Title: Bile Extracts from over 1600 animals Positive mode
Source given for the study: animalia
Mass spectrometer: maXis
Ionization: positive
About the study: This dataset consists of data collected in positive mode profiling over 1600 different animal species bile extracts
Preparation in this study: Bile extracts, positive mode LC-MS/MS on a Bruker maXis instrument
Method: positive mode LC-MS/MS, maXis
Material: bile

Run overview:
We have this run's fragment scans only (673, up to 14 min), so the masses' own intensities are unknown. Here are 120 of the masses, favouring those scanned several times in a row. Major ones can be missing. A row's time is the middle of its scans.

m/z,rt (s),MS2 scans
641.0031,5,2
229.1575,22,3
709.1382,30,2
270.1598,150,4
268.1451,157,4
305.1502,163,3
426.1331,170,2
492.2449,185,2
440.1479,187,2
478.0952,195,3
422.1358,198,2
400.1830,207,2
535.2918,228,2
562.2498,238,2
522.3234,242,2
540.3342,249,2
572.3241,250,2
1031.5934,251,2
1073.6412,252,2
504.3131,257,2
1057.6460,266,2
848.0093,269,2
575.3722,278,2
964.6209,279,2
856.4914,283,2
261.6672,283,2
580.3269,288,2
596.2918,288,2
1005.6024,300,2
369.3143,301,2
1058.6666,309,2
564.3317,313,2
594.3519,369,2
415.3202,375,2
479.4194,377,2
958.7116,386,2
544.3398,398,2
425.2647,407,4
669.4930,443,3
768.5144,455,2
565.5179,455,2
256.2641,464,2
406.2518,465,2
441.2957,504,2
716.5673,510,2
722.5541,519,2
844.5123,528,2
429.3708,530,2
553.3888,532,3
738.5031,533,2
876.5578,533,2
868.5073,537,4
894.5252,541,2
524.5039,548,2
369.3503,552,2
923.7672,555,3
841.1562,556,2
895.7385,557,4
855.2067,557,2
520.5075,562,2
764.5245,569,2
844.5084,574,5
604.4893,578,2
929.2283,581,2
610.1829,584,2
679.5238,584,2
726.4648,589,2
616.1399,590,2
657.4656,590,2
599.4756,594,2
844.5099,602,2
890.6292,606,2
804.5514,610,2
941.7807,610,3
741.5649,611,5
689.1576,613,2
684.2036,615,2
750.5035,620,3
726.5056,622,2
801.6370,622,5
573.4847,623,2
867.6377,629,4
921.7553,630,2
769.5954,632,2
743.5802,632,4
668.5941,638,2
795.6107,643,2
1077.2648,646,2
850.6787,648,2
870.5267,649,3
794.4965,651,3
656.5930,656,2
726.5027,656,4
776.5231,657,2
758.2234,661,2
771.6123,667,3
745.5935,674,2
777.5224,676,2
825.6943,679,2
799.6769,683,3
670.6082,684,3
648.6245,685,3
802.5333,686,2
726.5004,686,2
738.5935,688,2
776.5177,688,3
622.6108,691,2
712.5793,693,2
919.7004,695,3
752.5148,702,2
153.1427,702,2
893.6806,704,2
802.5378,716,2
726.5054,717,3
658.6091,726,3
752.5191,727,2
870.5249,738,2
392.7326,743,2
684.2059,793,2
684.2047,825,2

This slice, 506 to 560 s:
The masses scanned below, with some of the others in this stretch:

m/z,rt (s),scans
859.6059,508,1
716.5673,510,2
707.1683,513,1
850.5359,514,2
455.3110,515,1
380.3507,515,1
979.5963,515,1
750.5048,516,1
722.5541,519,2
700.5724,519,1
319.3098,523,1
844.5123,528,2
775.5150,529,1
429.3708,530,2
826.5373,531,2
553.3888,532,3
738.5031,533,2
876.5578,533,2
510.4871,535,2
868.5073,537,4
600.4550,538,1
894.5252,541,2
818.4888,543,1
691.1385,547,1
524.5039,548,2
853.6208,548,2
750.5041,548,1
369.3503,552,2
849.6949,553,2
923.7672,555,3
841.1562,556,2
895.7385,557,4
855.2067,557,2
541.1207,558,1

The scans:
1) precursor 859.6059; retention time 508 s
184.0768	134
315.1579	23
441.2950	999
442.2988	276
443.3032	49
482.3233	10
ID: Composition C52H84NaO8+; not identified further. (p = 0.99)

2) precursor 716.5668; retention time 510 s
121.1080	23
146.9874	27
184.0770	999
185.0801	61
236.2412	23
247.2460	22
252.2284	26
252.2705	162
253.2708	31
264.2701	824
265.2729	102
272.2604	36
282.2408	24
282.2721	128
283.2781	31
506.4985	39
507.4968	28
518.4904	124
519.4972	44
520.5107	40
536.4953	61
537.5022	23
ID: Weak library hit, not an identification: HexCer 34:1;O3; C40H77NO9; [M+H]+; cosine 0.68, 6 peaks. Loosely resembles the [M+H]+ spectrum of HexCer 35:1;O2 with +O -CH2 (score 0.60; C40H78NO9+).

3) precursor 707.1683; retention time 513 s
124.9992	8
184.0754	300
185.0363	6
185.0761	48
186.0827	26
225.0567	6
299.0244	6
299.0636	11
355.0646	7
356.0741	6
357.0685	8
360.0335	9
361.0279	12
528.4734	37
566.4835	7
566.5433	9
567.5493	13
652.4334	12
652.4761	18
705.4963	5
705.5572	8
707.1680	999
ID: Likely siloxane background ion. This scan alone may not settle the call. (p = 0.93)

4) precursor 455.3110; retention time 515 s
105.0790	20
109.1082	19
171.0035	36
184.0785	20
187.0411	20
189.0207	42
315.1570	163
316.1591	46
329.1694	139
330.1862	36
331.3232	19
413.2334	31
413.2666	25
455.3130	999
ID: Ion C27H44NaO4+, likely [M+Na]+ of C27H44O4; structure open. This scan alone may not settle the call. (p = 0.72).
Peak assignments:
315.1570: C17H24NaO4+ (loss of C10H20)
329.1694: C18H26NaO4+ (loss of C9H18)
413.2666: C24H38NaO4+ (loss of C3H6)
455.3130: C27H44NaO4+ precursor
Possible structures for C27H44O4 [M+Na]+ (probability):
2-O-decyl 1-O-nonyl benzene-1,2-dicarboxylate, CCCCCCCCCCOC(=O)c1ccccc1C(=O)OCCCCCCCCC: 4%
2-O-(8-methylnonyl) 1-O-nonyl benzene-1,2-dicarboxylate, CCCCCCCCCOC(=O)c1ccccc1C(=O)OCCCCCCCC(C)C: 4%
CC(C)CCCCCCCOC(=O)c1ccccc1C(=O)OCCCCCCC(C)C: 3%
not listed: 89%

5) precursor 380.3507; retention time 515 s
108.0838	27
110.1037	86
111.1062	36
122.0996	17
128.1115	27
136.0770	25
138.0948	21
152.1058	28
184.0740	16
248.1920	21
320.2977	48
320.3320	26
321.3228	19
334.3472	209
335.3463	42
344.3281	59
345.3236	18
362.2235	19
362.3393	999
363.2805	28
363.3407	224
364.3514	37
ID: Tentative composition C24H46NO2+. (p = 0.80).
Peak assignments:
334.3472: C23H44N+ (loss of CH2O2)
344.3281: C24H42N+ (loss of 2 H2O)
362.3393: C24H44NO+ (loss of H2O)

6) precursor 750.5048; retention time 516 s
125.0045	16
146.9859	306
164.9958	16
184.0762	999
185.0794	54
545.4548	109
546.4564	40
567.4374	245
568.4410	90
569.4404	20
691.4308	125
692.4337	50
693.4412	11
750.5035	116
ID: Tentative composition C40H74NNaO8P+. (p = 0.78). Class: Glycerophospholipids.
Peak assignments:
691.4308: C37H65NaO8P+ (loss of C3H9N)
750.5035: C40H74NNaO8P+ precursor

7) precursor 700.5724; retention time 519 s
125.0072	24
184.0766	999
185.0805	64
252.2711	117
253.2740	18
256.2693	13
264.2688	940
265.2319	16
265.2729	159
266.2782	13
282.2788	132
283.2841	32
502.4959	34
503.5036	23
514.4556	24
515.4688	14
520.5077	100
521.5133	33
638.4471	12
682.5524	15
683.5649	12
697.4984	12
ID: Level 3: HexCer 18:1;O2/16:0 | C40H77NO8 | [M+H]+.
Peak assignments:
264.2688: C18H34N+
282.2788: C18H36NO+
520.5077: C34H66NO2+ (loss of C6H12O6)

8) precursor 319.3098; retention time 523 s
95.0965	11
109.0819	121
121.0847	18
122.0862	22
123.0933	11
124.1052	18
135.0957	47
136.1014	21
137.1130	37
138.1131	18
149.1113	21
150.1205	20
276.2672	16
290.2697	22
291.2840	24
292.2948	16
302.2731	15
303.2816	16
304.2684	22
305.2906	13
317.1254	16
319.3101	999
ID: Tentative composition C21H39N2+. This scan alone may not settle the call.

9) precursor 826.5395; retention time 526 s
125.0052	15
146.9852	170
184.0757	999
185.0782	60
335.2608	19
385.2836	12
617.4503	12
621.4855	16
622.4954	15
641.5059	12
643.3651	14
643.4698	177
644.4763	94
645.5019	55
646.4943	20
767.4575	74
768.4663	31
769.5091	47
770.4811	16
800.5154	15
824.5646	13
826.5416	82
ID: Composition C46H78NNaO8P+; not identified further. This scan alone may not settle the call. (p = 0.95).
Peak assignments:
146.9852: C4H4O4P+
767.4575: C43H69NaO8P+ (loss of C3H9N)
826.5416: C46H78NNaO8P+ precursor

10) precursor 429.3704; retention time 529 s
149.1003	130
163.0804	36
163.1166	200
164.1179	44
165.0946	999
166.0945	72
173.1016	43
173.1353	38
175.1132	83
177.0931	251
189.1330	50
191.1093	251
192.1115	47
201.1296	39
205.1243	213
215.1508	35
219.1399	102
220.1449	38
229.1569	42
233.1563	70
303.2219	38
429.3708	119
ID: Composition C29H49O2+; not identified further. This scan alone may not settle the call. Much of the strong signal is not assigned to this ion.

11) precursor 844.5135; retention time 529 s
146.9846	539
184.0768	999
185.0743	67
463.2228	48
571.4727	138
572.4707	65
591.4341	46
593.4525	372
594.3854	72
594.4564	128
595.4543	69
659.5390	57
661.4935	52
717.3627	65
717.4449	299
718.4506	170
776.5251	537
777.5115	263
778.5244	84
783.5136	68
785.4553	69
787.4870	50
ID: Tentative composition C44H81KNNaO8P+. Another ion of the same compound would help confirm this. (p = 0.54).
Peak assignments:
785.4553: C41H72KNaO8P+ (loss of C3H9N)

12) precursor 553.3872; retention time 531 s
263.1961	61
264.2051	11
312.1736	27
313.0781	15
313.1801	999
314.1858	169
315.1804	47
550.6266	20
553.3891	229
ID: Ion C30H58NaO5S+, likely [M+Na]+ of C30H58O5S; structure open. (p = 0.71).
Peak assignments:
263.1961: C15H28NaO2+
553.3891: C30H58NaO5S+ precursor
Possible structures for C30H58O5S [M+Na]+ (probability):
Didodecyl 3,3'-sulphinylbispropionate, CCCCCCCCCCCCOC(=O)CC[S+]([O-])CCC(=O)OCCCCCCCCCCCC: 37%
not listed: 63%

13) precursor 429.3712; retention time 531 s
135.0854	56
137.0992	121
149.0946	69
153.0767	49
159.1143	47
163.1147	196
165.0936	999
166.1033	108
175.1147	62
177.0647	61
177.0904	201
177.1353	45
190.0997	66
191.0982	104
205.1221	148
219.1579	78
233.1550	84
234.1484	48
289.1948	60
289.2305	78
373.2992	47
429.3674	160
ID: Composition C29H49O2+; not identified further. Much of the strong signal is not assigned to this ion.

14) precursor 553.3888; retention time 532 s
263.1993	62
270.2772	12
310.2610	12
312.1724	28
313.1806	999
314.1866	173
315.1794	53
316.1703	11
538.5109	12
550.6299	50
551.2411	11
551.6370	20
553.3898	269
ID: Ion C30H58NaO5S+, likely [M+Na]+ of C30H58O5S; structure open. (p = 0.71).
Possible structures for C30H58O5S [M+Na]+ (probability):
Didodecyl 3,3'-sulphinylbispropionate, CCCCCCCCCCCCOC(=O)CC[S+]([O-])CCC(=O)OCCCCCCCCCCCC: 37%
not listed: 63%

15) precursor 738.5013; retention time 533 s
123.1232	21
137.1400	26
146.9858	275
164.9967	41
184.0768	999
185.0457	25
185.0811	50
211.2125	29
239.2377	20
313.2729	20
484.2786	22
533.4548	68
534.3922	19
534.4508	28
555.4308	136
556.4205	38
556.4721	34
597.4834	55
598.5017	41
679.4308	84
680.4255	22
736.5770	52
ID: Tentative composition C41H73NO8P+. (p = 0.59).
Peak assignments:
533.4548: C34H61O4+
679.4308: C38H64O8P+ (loss of C3H9N)

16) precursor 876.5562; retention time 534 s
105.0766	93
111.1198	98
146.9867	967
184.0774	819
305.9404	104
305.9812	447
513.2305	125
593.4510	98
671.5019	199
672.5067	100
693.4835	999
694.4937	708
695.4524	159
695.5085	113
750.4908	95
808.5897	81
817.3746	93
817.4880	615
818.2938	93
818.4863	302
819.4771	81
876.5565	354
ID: Ion C50H80NNaO8P+, likely [M+Na]+ of C50H80NO8P; structure open. (p = 0.88) Class: Glycerophospholipids.

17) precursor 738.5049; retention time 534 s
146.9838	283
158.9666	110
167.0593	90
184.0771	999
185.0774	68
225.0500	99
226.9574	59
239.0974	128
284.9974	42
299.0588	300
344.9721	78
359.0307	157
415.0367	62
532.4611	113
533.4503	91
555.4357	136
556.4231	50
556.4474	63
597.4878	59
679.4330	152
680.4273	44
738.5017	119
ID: Tentative composition C41H73NO8P+. (p = 0.76). Class: Glycerophospholipids.
Peak assignments:
146.9838: C4H4O4P+
225.0500: C7H14O6P+
597.4878: C39H65O4+ (loss of C2H8NO4P)
679.4330: C38H64O8P+ (loss of C3H9N)
680.4273: C37H63NO8P+ (loss of C4H10)
738.5017: C41H73NO8P+ precursor

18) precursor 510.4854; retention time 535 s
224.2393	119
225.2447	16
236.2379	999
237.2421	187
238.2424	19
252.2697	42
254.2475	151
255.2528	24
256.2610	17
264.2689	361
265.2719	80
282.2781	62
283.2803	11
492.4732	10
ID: Lipid: Cer 32:1;O2 (C32H63NO3, [M+H]+).
Peak assignments:
236.2379: C16H30N+
252.2697: C17H34N+
254.2475: C16H32NO+
264.2689: C18H34N+
282.2781: C18H36NO+

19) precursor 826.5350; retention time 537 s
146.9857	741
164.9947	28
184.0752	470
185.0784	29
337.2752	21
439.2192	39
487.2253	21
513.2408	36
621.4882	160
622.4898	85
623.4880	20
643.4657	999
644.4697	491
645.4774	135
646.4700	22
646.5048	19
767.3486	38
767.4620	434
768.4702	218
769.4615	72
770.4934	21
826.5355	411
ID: Ion C46H78NNaO8P+, likely [M+Na]+ of C46H78NO8P; structure open. (p = 0.96). Class: Glycerophospholipids.
Peak assignments:
767.4620: C43H69NaO8P+ (loss of C3H9N)
826.5355: C46H78NNaO8P+ precursor

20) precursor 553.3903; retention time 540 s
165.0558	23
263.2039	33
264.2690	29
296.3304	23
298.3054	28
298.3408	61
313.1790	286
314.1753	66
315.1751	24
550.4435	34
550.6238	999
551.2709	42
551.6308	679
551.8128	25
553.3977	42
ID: Tentative composition C30H58NaO5S+. This scan alone may not settle the call. Much of the strong signal is not assigned to this ion.

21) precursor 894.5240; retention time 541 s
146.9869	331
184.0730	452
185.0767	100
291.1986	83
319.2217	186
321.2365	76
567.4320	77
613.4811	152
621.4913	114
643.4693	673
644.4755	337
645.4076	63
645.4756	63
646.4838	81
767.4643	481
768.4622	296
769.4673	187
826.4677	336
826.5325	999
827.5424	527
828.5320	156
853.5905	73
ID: Tentative composition C49H78NNaO10P+. Another ion of the same compound would help confirm this. (p = 0.58).
Peak assignments:
319.2217: C18H32NaO3+

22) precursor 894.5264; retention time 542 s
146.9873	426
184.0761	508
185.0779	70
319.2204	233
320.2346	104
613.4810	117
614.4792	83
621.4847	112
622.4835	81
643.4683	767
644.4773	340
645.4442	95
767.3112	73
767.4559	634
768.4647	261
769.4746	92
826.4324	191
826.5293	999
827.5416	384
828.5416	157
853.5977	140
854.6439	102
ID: Tentative composition C49H78NNaO10P+. Another ion of the same compound would help confirm this. (p = 0.55)

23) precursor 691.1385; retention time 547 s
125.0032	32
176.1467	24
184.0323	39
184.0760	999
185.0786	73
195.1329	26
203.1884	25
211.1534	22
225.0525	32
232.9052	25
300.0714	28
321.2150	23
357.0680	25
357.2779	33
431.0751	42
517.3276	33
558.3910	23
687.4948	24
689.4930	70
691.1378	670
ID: Likely inorganic or metal-containing ion. This scan alone may not settle the call. (p = 0.78)

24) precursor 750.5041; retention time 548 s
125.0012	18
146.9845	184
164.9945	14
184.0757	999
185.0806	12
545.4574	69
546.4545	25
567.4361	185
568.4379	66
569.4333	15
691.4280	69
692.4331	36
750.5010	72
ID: Composition C40H74NNaO8P+; not identified further. (p = 0.96). Class: Glycerophospholipids.
Peak assignments:
146.9845: C4H4O4P+
691.4280: C37H65NaO8P+ (loss of C3H9N)
750.5010: C40H74NNaO8P+ precursor

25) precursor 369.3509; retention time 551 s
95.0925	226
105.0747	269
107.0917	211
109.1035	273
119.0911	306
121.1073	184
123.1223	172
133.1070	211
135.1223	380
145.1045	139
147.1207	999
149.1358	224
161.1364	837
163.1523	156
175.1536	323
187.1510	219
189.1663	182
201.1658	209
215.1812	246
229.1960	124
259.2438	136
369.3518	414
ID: Composition C27H45+; not identified further. This scan alone may not settle the call. Much of the strong signal is not assigned to this ion.

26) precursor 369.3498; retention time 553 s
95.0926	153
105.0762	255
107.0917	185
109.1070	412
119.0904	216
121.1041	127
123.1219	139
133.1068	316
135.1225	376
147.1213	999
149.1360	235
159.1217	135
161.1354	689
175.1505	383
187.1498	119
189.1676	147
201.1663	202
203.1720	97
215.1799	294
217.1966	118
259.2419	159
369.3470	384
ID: Tentative composition C27H45+. Much of the strong signal is not assigned to this ion.

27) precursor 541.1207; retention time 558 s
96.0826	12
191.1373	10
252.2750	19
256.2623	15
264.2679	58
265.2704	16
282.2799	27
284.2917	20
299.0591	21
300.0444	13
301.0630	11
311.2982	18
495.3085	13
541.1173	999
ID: Likely siloxane background ion. This scan alone may not settle the call. (p = 0.93)

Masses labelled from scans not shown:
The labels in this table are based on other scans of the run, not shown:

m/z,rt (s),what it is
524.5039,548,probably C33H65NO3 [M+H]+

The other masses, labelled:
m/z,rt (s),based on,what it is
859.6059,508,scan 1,C52H84NaO8+
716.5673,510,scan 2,not assigned
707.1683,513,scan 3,probably a siloxane background ion
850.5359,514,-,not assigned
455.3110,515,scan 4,probably C27H44O4 [M+Na]+
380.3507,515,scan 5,tentatively C24H46NO2+
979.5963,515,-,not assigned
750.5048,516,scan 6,tentatively C40H74NNaO8P+
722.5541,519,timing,probably [M+Na]+ of the molecule that gives 700.5724 (HexCer 18:1;O2/16:0)
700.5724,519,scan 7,"HexCer 18:1;O2/16:0, C40H77NO8 [M+H]+"
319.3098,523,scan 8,tentatively C21H39N2+
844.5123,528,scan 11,tentatively C44H81KNNaO8P+
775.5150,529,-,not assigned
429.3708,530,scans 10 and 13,probably C29H49O2+ (the spectrum may be mixed)
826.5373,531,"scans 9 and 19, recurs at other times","probably C46H78NO8P [M+Na]+ (perhaps background, or a peak's tail)"
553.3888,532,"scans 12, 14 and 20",probably C30H58O5S [M+Na]+
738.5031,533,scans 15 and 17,tentatively C41H73NO8P+
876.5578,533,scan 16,probably C50H80NO8P [M+Na]+
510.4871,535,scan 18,"Cer 32:1;O2, C32H63NO3 [M+H]+"
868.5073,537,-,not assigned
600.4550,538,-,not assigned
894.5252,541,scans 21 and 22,tentatively C49H78NNaO10P+
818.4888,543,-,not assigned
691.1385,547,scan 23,probably an inorganic or metal-containing ion
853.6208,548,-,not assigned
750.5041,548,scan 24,C40H74NNaO8P+
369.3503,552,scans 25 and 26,probably C27H45+ (the spectrum may be mixed)
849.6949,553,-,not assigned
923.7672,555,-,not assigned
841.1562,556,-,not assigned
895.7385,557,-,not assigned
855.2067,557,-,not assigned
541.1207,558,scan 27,probably a siloxane background ion

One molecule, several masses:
- At 519 s, 2 masses probably come from one molecule, HexCer 18:1;O2/16:0 (C40H77NO8): 700.5724 [M+H]+ and 722.5541 [M+Na]+.